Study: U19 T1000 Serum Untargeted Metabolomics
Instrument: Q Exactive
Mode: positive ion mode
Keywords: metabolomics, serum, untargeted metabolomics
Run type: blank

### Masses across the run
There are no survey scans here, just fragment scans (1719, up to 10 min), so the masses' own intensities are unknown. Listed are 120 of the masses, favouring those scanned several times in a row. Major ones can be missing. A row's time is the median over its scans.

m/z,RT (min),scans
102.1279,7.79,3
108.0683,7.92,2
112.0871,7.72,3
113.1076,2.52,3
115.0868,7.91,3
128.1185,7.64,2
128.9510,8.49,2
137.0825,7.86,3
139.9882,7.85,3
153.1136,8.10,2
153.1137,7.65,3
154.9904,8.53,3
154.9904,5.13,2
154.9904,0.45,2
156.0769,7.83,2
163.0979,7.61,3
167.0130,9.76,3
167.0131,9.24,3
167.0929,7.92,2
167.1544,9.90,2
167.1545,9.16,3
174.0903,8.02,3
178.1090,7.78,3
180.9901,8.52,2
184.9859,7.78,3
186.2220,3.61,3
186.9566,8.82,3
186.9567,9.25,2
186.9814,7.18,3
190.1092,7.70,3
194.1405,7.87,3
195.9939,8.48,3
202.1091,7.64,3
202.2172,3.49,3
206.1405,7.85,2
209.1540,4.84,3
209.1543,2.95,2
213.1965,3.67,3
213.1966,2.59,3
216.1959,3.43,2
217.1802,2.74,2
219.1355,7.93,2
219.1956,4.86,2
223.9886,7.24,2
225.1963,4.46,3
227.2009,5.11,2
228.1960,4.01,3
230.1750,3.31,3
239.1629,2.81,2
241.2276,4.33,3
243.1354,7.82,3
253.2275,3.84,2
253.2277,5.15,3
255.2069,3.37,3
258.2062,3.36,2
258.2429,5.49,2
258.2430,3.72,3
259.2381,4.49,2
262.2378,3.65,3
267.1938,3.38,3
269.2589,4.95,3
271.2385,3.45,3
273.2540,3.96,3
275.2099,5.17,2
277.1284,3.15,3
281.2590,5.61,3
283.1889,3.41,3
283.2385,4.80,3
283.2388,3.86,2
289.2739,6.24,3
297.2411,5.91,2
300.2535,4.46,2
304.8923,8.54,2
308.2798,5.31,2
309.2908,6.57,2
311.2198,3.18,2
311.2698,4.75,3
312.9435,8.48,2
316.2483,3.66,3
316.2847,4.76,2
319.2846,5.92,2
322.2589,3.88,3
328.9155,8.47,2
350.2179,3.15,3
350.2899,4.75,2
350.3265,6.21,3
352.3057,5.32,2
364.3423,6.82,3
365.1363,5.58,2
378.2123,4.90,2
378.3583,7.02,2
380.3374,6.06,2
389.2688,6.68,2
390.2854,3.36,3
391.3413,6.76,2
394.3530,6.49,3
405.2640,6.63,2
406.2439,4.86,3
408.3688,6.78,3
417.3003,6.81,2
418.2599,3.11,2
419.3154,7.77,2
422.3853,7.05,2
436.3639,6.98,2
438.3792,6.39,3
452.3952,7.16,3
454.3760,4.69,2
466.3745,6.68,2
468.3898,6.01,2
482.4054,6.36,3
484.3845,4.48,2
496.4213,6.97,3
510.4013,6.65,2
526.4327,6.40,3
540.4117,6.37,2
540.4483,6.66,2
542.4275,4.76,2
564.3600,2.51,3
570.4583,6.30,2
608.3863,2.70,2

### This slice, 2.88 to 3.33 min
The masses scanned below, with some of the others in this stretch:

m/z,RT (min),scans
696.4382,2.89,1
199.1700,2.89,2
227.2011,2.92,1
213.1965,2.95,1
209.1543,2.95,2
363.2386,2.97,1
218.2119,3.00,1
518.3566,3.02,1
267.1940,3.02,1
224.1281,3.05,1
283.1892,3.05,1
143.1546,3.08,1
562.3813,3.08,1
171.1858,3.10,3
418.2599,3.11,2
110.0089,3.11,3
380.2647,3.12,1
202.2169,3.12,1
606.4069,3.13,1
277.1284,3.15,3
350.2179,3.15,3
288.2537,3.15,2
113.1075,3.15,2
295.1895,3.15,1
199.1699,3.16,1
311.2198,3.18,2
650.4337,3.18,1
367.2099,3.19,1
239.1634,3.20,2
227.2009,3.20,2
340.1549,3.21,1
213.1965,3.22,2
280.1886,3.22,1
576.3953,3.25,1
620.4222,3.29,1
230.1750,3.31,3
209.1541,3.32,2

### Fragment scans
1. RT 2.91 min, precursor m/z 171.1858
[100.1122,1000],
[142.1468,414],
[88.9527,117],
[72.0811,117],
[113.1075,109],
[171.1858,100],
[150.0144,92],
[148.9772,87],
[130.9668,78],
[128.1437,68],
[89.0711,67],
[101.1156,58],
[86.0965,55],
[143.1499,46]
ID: Likely formula C10H22N2 ([M+H]+, ion C10H23N2+). Confidence 0.88.
Peak assignments: 171.1858 C10H23N2+ precursor | 128.1437 C8H18N+ loss of C2H5N | 113.1075 C6H13N2+ loss of C4H10 | 100.1122 C6H14N+ loss of C4H9N | 86.0965 C5H12N+ loss of C5H11N | 72.0811 C4H10N+ loss of C6H13N
Candidates for C10H22N2 [M+H]+, with the chance of each: N,N,N',N'-tetraethylethene-1,2-diamine, CCN(C=CN(CC)CC)CC (0.17) | something else (0.83)

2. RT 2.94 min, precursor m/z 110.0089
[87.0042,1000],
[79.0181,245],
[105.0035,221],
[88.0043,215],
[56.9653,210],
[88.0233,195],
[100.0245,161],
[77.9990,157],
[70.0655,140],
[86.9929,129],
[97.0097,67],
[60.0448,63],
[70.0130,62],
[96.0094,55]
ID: Reads as magnesium adduct ion (MgC3H4NO2+). Confidence 0.94.

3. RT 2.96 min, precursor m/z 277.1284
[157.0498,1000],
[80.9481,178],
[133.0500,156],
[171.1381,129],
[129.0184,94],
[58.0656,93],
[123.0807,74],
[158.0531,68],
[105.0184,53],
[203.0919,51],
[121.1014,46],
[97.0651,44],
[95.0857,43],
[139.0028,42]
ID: Likely Triethyl citrate, CCOC(=O)CC(O)(CC(=O)OCC)C(=O)OCC (C12H20O7, [M+H]+). Confidence 0.71.
Peak assignments: 203.0919 C9H15O5+ loss of C3H6O2 | 171.1381 C10H19O2+ | 157.0498 C7H9O4+ | 133.0500 C5H9O4+ | 129.0184 C5H5O4+ | 123.0807 C8H11O+ | 121.1014 C9H13+ | 105.0184 C3H5O4+ | 97.0651 C6H9O+ | 95.0857 C7H11+
Candidates for C12H20O7 [M+H]+, with the chance of each: Triethyl citrate, CCOC(=O)CC(O)(CC(=O)OCC)C(=O)OCC (0.71) | CCOC(=O)C1OC(C)(OCC)OC1C(=O)OCC (0.05) | 2,5-diethoxy-3-ethoxycarbonyl-5-oxopentanoic acid, CCOC(=O)CC(C(=O)OCC)C(OCC)C(=O)O (0.03) | triethyl 1-hydroxypropane-1,2,3-tricarboxylate, CCOC(=O)CC(C(=O)OCC)C(O)C(=O)OCC (0.03) | something else (0.18)

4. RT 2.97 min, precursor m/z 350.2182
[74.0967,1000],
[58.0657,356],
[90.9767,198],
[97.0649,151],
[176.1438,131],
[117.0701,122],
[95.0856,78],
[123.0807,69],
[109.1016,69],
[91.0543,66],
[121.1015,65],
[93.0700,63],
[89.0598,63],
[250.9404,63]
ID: Tentative composition C16H32NO7+. This spectrum alone may not be enough to confirm it. Confidence 0.57.
Peak assignments: 176.1438 C12H18N+ | 123.0807 C8H11O+ | 121.1015 C9H13+ | 117.0701 C9H9+ | 109.1016 C8H13+ | 97.0649 C6H9O+ | 95.0856 C7H11+ | 93.0700 C7H9+ | 91.0543 C7H7+ | 89.0598 C4H9O2+ | 74.0967 C4H12N+ | 58.0657 C3H8N+

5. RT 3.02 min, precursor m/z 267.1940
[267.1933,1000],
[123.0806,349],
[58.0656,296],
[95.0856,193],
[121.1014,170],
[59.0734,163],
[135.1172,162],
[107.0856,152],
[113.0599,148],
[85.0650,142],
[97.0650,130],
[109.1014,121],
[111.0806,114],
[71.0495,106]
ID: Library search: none. No confident formula. Low-mass fragments fit 135.1172 C10H15+, 121.1014 C9H13+, 113.0599 C6H9O2+, 111.0806 C7H11O+, 109.1014 C8H13+, 107.0856 C8H11+, 97.0650 C6H9O+, 95.0856 C7H11+, 85.0650 C5H9O+, 71.0495 C4H7O+, 58.0656 C3H8N+.

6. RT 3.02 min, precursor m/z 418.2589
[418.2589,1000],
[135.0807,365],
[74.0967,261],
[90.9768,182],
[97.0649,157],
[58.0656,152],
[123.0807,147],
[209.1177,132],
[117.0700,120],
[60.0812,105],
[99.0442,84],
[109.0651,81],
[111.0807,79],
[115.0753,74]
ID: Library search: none. No confident formula. Low-mass fragments fit 135.0807 C9H11O+, 123.0807 C8H11O+, 117.0700 C9H9+, 111.0807 C7H11O+, 109.0651 C7H9O+, 99.0442 C5H7O2+, 74.0967 C4H12N+, 60.0812 C3H10N+, 58.0656 C3H8N+.

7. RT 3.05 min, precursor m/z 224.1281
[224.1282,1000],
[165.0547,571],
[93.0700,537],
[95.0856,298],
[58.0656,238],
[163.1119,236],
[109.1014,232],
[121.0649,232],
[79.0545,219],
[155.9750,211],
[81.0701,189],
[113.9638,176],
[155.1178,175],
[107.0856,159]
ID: Tentative composition C12H18NO3+. Confidence 0.88.
Peak assignments: 224.1282 C12H18NO3+ precursor | 165.0547 C9H9O3+ loss of C3H9N | 163.1119 C11H15O+ loss of CH3NO2 | 121.0649 C8H9O+ | 109.1014 C8H13+ | 107.0856 C8H11+ | 95.0856 C7H11+ | 93.0700 C7H9+ | 81.0701 C6H9+ | 79.0545 C6H7+ | 58.0656 C3H8N+

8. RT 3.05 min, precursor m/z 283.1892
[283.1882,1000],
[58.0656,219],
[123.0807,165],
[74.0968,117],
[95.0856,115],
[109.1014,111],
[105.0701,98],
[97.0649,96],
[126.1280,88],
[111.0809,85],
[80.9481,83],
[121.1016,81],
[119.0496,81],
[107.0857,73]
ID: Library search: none. No confident formula. Low-mass fragments fit 126.1280 C8H16N+, 123.0807 C8H11O+, 121.1016 C9H13+, 111.0809 C7H11O+, 109.1014 C8H13+, 107.0857 C8H11+, 105.0701 C8H9+, 97.0649 C6H9O+, 95.0856 C7H11+, 74.0968 C4H12N+, 58.0656 C3H8N+.

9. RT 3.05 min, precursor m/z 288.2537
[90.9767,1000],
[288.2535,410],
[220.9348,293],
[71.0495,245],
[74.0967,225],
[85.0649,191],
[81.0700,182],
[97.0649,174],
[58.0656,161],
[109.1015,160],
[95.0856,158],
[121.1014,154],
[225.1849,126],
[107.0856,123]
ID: Tentative composition C16H34NO3+. Confidence 0.65.
Peak assignments: 288.2535 C16H34NO3+ precursor | 225.1849 C14H25O2+ | 121.1014 C9H13+ | 109.1015 C8H13+ | 107.0856 C8H11+ | 97.0649 C6H9O+ | 95.0856 C7H11+ | 85.0649 C5H9O+ | 81.0700 C6H9+ | 71.0495 C4H7O+

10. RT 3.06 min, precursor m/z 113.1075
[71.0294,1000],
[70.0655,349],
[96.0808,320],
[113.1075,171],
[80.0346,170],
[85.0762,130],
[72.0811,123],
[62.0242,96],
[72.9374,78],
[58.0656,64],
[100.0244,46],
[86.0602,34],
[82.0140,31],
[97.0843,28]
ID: Likely formula C6H12N2 ([M+H]+, ion C6H13N2+). Some main peaks are unassigned, so the spectrum may be mixed.

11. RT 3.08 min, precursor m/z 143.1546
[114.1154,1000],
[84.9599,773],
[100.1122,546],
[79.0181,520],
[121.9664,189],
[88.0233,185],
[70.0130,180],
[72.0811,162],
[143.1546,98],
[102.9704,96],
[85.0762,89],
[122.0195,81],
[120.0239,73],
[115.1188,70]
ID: Likely formula C8H18N2 ([M+H]+, ion C8H19N2+). Some main peaks are unassigned, so the spectrum may be mixed.

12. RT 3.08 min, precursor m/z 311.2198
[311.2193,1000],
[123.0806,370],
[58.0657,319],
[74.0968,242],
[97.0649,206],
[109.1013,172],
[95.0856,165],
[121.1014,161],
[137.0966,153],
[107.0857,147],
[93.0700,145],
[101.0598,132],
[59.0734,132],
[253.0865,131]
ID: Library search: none. No confident formula. Low-mass fragments fit 109.1013 C8H13+, 107.0857 C8H11+, 101.0598 C5H9O2+, 95.0856 C7H11+, 93.0700 C7H9+, 74.0968 C4H12N+, 58.0657 C3H8N+.

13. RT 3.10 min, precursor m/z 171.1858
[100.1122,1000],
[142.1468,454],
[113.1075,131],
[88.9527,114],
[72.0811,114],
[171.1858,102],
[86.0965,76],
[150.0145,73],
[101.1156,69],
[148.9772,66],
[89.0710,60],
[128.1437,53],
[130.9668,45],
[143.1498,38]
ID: Likely formula C10H22N2 ([M+H]+, ion C10H23N2+). Confidence 0.88.
Peak assignments: 171.1858 C10H23N2+ precursor | 128.1437 C8H18N+ loss of C2H5N | 113.1075 C6H13N2+ loss of C4H10 | 100.1122 C6H14N+ loss of C4H9N | 86.0965 C5H12N+ loss of C5H11N | 72.0811 C4H10N+ loss of C6H13N
Candidates for C10H22N2 [M+H]+, with the chance of each: N,N,N',N'-tetraethylethene-1,2-diamine, CCN(C=CN(CC)CC)CC (0.17) | something else (0.83)

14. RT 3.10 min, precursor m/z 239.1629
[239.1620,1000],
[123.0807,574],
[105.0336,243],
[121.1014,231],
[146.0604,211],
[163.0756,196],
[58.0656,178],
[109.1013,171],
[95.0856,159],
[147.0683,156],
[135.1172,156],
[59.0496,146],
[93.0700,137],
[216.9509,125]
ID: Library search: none. No confident formula. Low-mass fragments fit 135.1172 C10H15+, 123.0807 C8H11O+, 121.1014 C9H13+, 109.1013 C8H13+, 95.0856 C7H11+, 93.0700 C7H9+, 59.0496 C3H7O+, 58.0656 C3H8N+.

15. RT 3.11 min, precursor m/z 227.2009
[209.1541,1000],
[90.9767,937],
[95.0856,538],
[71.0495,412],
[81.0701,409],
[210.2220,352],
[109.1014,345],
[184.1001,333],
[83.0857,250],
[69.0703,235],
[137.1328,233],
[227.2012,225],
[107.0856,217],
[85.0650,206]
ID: Likely formula C14H26O2 ([M+H]+, ion C14H27O2+). Confidence 0.96.
Peak assignments: 227.2012 C14H27O2+ precursor | 137.1328 C10H17+ loss of C4H10O2 | 109.1014 C8H13+ | 107.0856 C8H11+ | 95.0856 C7H11+ | 85.0650 C5H9O+ | 83.0857 C6H11+ | 81.0701 C6H9+ | 71.0495 C4H7O+ | 69.0703 C5H9+

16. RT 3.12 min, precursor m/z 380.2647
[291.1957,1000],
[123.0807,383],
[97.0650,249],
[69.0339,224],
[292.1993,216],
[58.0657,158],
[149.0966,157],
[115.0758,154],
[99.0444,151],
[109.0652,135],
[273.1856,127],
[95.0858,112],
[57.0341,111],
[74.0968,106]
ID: Likely formula C18H34O7 ([M+NH4]+, ion C18H38NO7+). Confidence 0.94.
Peak assignments: 291.1957 C18H27O3+ | 149.0966 C10H13O+ | 123.0807 C8H11O+ | 115.0758 C6H11O2+ | 109.0652 C7H9O+ | 99.0444 C5H7O2+ | 97.0650 C6H9O+ | 95.0858 C7H11+ | 69.0339 C4H5O+ | 57.0341 C3H5O+

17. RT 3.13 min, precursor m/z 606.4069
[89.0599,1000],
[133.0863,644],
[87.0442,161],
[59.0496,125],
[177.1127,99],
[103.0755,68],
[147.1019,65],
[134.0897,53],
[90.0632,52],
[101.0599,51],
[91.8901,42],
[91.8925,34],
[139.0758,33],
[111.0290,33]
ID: Likely formula C27H56O13 ([M+NH4]+, ion C27H60NO13+). Confidence 0.96.
Peak assignments: 177.1127 C8H17O4+ | 147.1019 C7H15O3+ | 133.0863 C6H13O3+ | 103.0755 C5H11O2+ | 101.0599 C5H9O2+ | 89.0599 C4H9O2+ | 87.0442 C4H7O2+ | 59.0496 C3H7O+

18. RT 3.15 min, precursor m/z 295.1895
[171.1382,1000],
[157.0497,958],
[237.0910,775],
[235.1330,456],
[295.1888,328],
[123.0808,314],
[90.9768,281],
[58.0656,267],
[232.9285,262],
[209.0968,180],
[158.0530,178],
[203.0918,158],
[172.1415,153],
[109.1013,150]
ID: Tentative composition C15H28NaO4+. Another ion of the same compound would help confirm this.

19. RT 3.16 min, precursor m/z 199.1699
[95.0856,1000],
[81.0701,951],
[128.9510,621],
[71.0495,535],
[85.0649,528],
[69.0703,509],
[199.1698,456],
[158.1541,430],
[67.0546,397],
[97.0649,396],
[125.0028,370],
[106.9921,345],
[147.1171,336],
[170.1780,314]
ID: Likely formula C12H22O2 ([M+H]+, ion C12H23O2+). Confidence 0.74.
Peak assignments: 199.1698 C12H23O2+ precursor | 147.1171 C11H15+ | 97.0649 C6H9O+ | 95.0856 C7H11+ | 85.0649 C5H9O+ | 81.0701 C6H9+ | 71.0495 C4H7O+ | 69.0703 C5H9+ | 67.0546 C5H7+

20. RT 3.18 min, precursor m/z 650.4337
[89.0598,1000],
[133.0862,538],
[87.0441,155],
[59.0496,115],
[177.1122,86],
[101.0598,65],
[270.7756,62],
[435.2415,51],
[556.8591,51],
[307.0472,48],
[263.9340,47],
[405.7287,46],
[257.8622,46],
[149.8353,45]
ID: Likely formula C29H60O14 ([M+NH4]+, ion C29H64NO14+). Confidence 0.89.
Peak assignments: 177.1122 C8H17O4+ | 133.0862 C6H13O3+ | 101.0598 C5H9O2+ | 89.0598 C4H9O2+ | 87.0441 C4H7O2+ | 59.0496 C3H7O+

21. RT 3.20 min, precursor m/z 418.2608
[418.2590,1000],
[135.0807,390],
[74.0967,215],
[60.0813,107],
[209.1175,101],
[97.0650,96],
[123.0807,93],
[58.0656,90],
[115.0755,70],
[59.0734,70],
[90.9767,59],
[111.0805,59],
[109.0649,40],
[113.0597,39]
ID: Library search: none. Ranked ion formulas (unconfirmed): C24H36NO5+ 0.41. Low-mass fragments fit 135.0807 C9H11O+, 123.0807 C8H11O+, 115.0755 C6H11O2+, 109.0649 C7H9O+, 97.0650 C6H9O+, 74.0967 C4H12N+, 60.0813 C3H10N+, 58.0656 C3H8N+.

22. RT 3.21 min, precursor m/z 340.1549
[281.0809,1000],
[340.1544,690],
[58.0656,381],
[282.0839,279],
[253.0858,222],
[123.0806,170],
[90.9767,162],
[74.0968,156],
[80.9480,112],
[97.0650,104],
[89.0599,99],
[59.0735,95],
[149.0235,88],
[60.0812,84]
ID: Tentative composition C20H22NO4+. A better scan would help confirm this. Confidence 0.79.
Peak assignments: 340.1544 C20H22NO4+ precursor | 281.0809 C17H13O4+ loss of C3H9N | 253.0858 C16H13O3+ loss of C4H9NO | 149.0235 C8H5O3+ | 123.0806 C8H11O+ | 97.0650 C6H9O+ | 74.0968 C4H12N+ | 60.0812 C3H10N+ | 58.0656 C3H8N+

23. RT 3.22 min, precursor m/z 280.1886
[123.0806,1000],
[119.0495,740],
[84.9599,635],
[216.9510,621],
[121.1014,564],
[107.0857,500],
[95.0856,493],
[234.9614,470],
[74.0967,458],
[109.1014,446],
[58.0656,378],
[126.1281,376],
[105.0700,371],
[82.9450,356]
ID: Composition C14H27NNaO3+; not identified further. Another ion of the same compound would help confirm this. Confidence 0.94.
Peak assignments: 126.1281 C8H16N+ | 123.0806 C8H11O+ | 121.1014 C9H13+ | 119.0495 C8H7O+ | 109.1014 C8H13+ | 107.0857 C8H11+ | 105.0700 C8H9+ | 95.0856 C7H11+ | 74.0967 C4H12N+ | 58.0656 C3H8N+

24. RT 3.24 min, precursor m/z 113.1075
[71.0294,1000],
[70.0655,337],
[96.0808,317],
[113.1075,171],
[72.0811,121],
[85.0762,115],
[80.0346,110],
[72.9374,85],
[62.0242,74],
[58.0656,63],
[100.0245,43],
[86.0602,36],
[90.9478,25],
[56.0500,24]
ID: Likely formula C6H12N2 ([M+H]+, ion C6H13N2+). Some main peaks are unassigned, so the spectrum may be mixed.

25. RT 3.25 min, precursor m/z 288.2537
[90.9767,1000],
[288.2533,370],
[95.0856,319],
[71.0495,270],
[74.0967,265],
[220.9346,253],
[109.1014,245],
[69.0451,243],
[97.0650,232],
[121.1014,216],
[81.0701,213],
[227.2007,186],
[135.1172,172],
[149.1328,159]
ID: Tentative composition C16H34NO3+. Confidence 0.65.
Peak assignments: 288.2533 C16H34NO3+ precursor | 227.2007 C14H27O2+ loss of C2H7NO | 149.1328 C11H17+ | 135.1172 C10H15+ | 121.1014 C9H13+ | 109.1014 C8H13+ | 97.0650 C6H9O+ | 95.0856 C7H11+ | 81.0701 C6H9+ | 71.0495 C4H7O+

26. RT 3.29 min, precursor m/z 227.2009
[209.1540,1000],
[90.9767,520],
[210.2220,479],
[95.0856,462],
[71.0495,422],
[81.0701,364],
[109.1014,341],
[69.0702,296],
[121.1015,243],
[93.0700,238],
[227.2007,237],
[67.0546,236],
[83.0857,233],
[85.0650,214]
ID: Composition C14H27O2+; not identified further. Confidence 1.00.
Peak assignments: 227.2007 C14H27O2+ precursor | 121.1015 C9H13+ | 109.1014 C8H13+ | 95.0856 C7H11+ | 93.0700 C7H9+ | 85.0650 C5H9O+ | 83.0857 C6H11+ | 81.0701 C6H9+ | 71.0495 C4H7O+ | 69.0702 C5H9+ | 67.0546 C5H7+

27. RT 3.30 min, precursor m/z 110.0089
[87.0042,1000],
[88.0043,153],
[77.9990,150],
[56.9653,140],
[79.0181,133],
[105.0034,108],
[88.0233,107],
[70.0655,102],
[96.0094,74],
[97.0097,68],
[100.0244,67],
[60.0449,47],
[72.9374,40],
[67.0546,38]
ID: Reads as magnesium adduct ion (MgC3H4NO2+). Confidence 0.94.

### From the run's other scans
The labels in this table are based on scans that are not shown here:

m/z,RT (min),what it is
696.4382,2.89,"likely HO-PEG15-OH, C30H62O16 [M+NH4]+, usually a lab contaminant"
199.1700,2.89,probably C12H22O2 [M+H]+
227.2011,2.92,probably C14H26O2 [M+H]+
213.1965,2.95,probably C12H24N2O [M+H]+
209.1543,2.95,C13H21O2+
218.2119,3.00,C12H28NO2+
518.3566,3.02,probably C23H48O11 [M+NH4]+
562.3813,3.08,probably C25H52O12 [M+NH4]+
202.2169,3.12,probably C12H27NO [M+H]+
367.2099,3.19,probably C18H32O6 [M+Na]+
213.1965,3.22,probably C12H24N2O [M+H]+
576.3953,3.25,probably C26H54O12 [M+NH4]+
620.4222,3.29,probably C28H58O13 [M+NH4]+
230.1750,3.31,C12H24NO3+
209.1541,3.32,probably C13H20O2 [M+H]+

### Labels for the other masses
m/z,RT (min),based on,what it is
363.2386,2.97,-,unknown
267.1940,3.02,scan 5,unknown
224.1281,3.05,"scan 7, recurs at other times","tentatively C12H18NO3+ (perhaps background, or a peak's tail)"
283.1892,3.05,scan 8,unknown
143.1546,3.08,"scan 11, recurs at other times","probably C8H18N2 [M+H]+ (the spectrum may be mixed) (perhaps background, or a peak's tail)"
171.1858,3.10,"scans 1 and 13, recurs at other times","probably C10H22N2 [M+H]+ (perhaps background, or a peak's tail)"
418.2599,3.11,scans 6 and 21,unknown
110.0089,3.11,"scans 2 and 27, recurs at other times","probably a magnesium adduct ion (perhaps background, or a peak's tail)"
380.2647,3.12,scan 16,probably C18H34O7 [M+NH4]+
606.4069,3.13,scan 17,probably C27H56O13 [M+NH4]+
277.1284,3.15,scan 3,"likely Triethyl citrate, C12H20O7 [M+H]+, usually a lab contaminant"
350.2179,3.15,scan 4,tentatively C16H32NO7+
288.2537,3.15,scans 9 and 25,tentatively C16H34NO3+
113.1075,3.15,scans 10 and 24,probably C6H12N2 [M+H]+ (the spectrum may be mixed)
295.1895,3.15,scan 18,tentatively C15H28NaO4+
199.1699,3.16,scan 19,probably C12H22O2 [M+H]+
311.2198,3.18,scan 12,unknown
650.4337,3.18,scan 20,probably C29H60O14 [M+NH4]+
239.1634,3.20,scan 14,unknown
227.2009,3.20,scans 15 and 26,probably C14H26O2 [M+H]+
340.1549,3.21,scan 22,tentatively C20H22NO4+
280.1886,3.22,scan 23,probably C14H27NNaO3+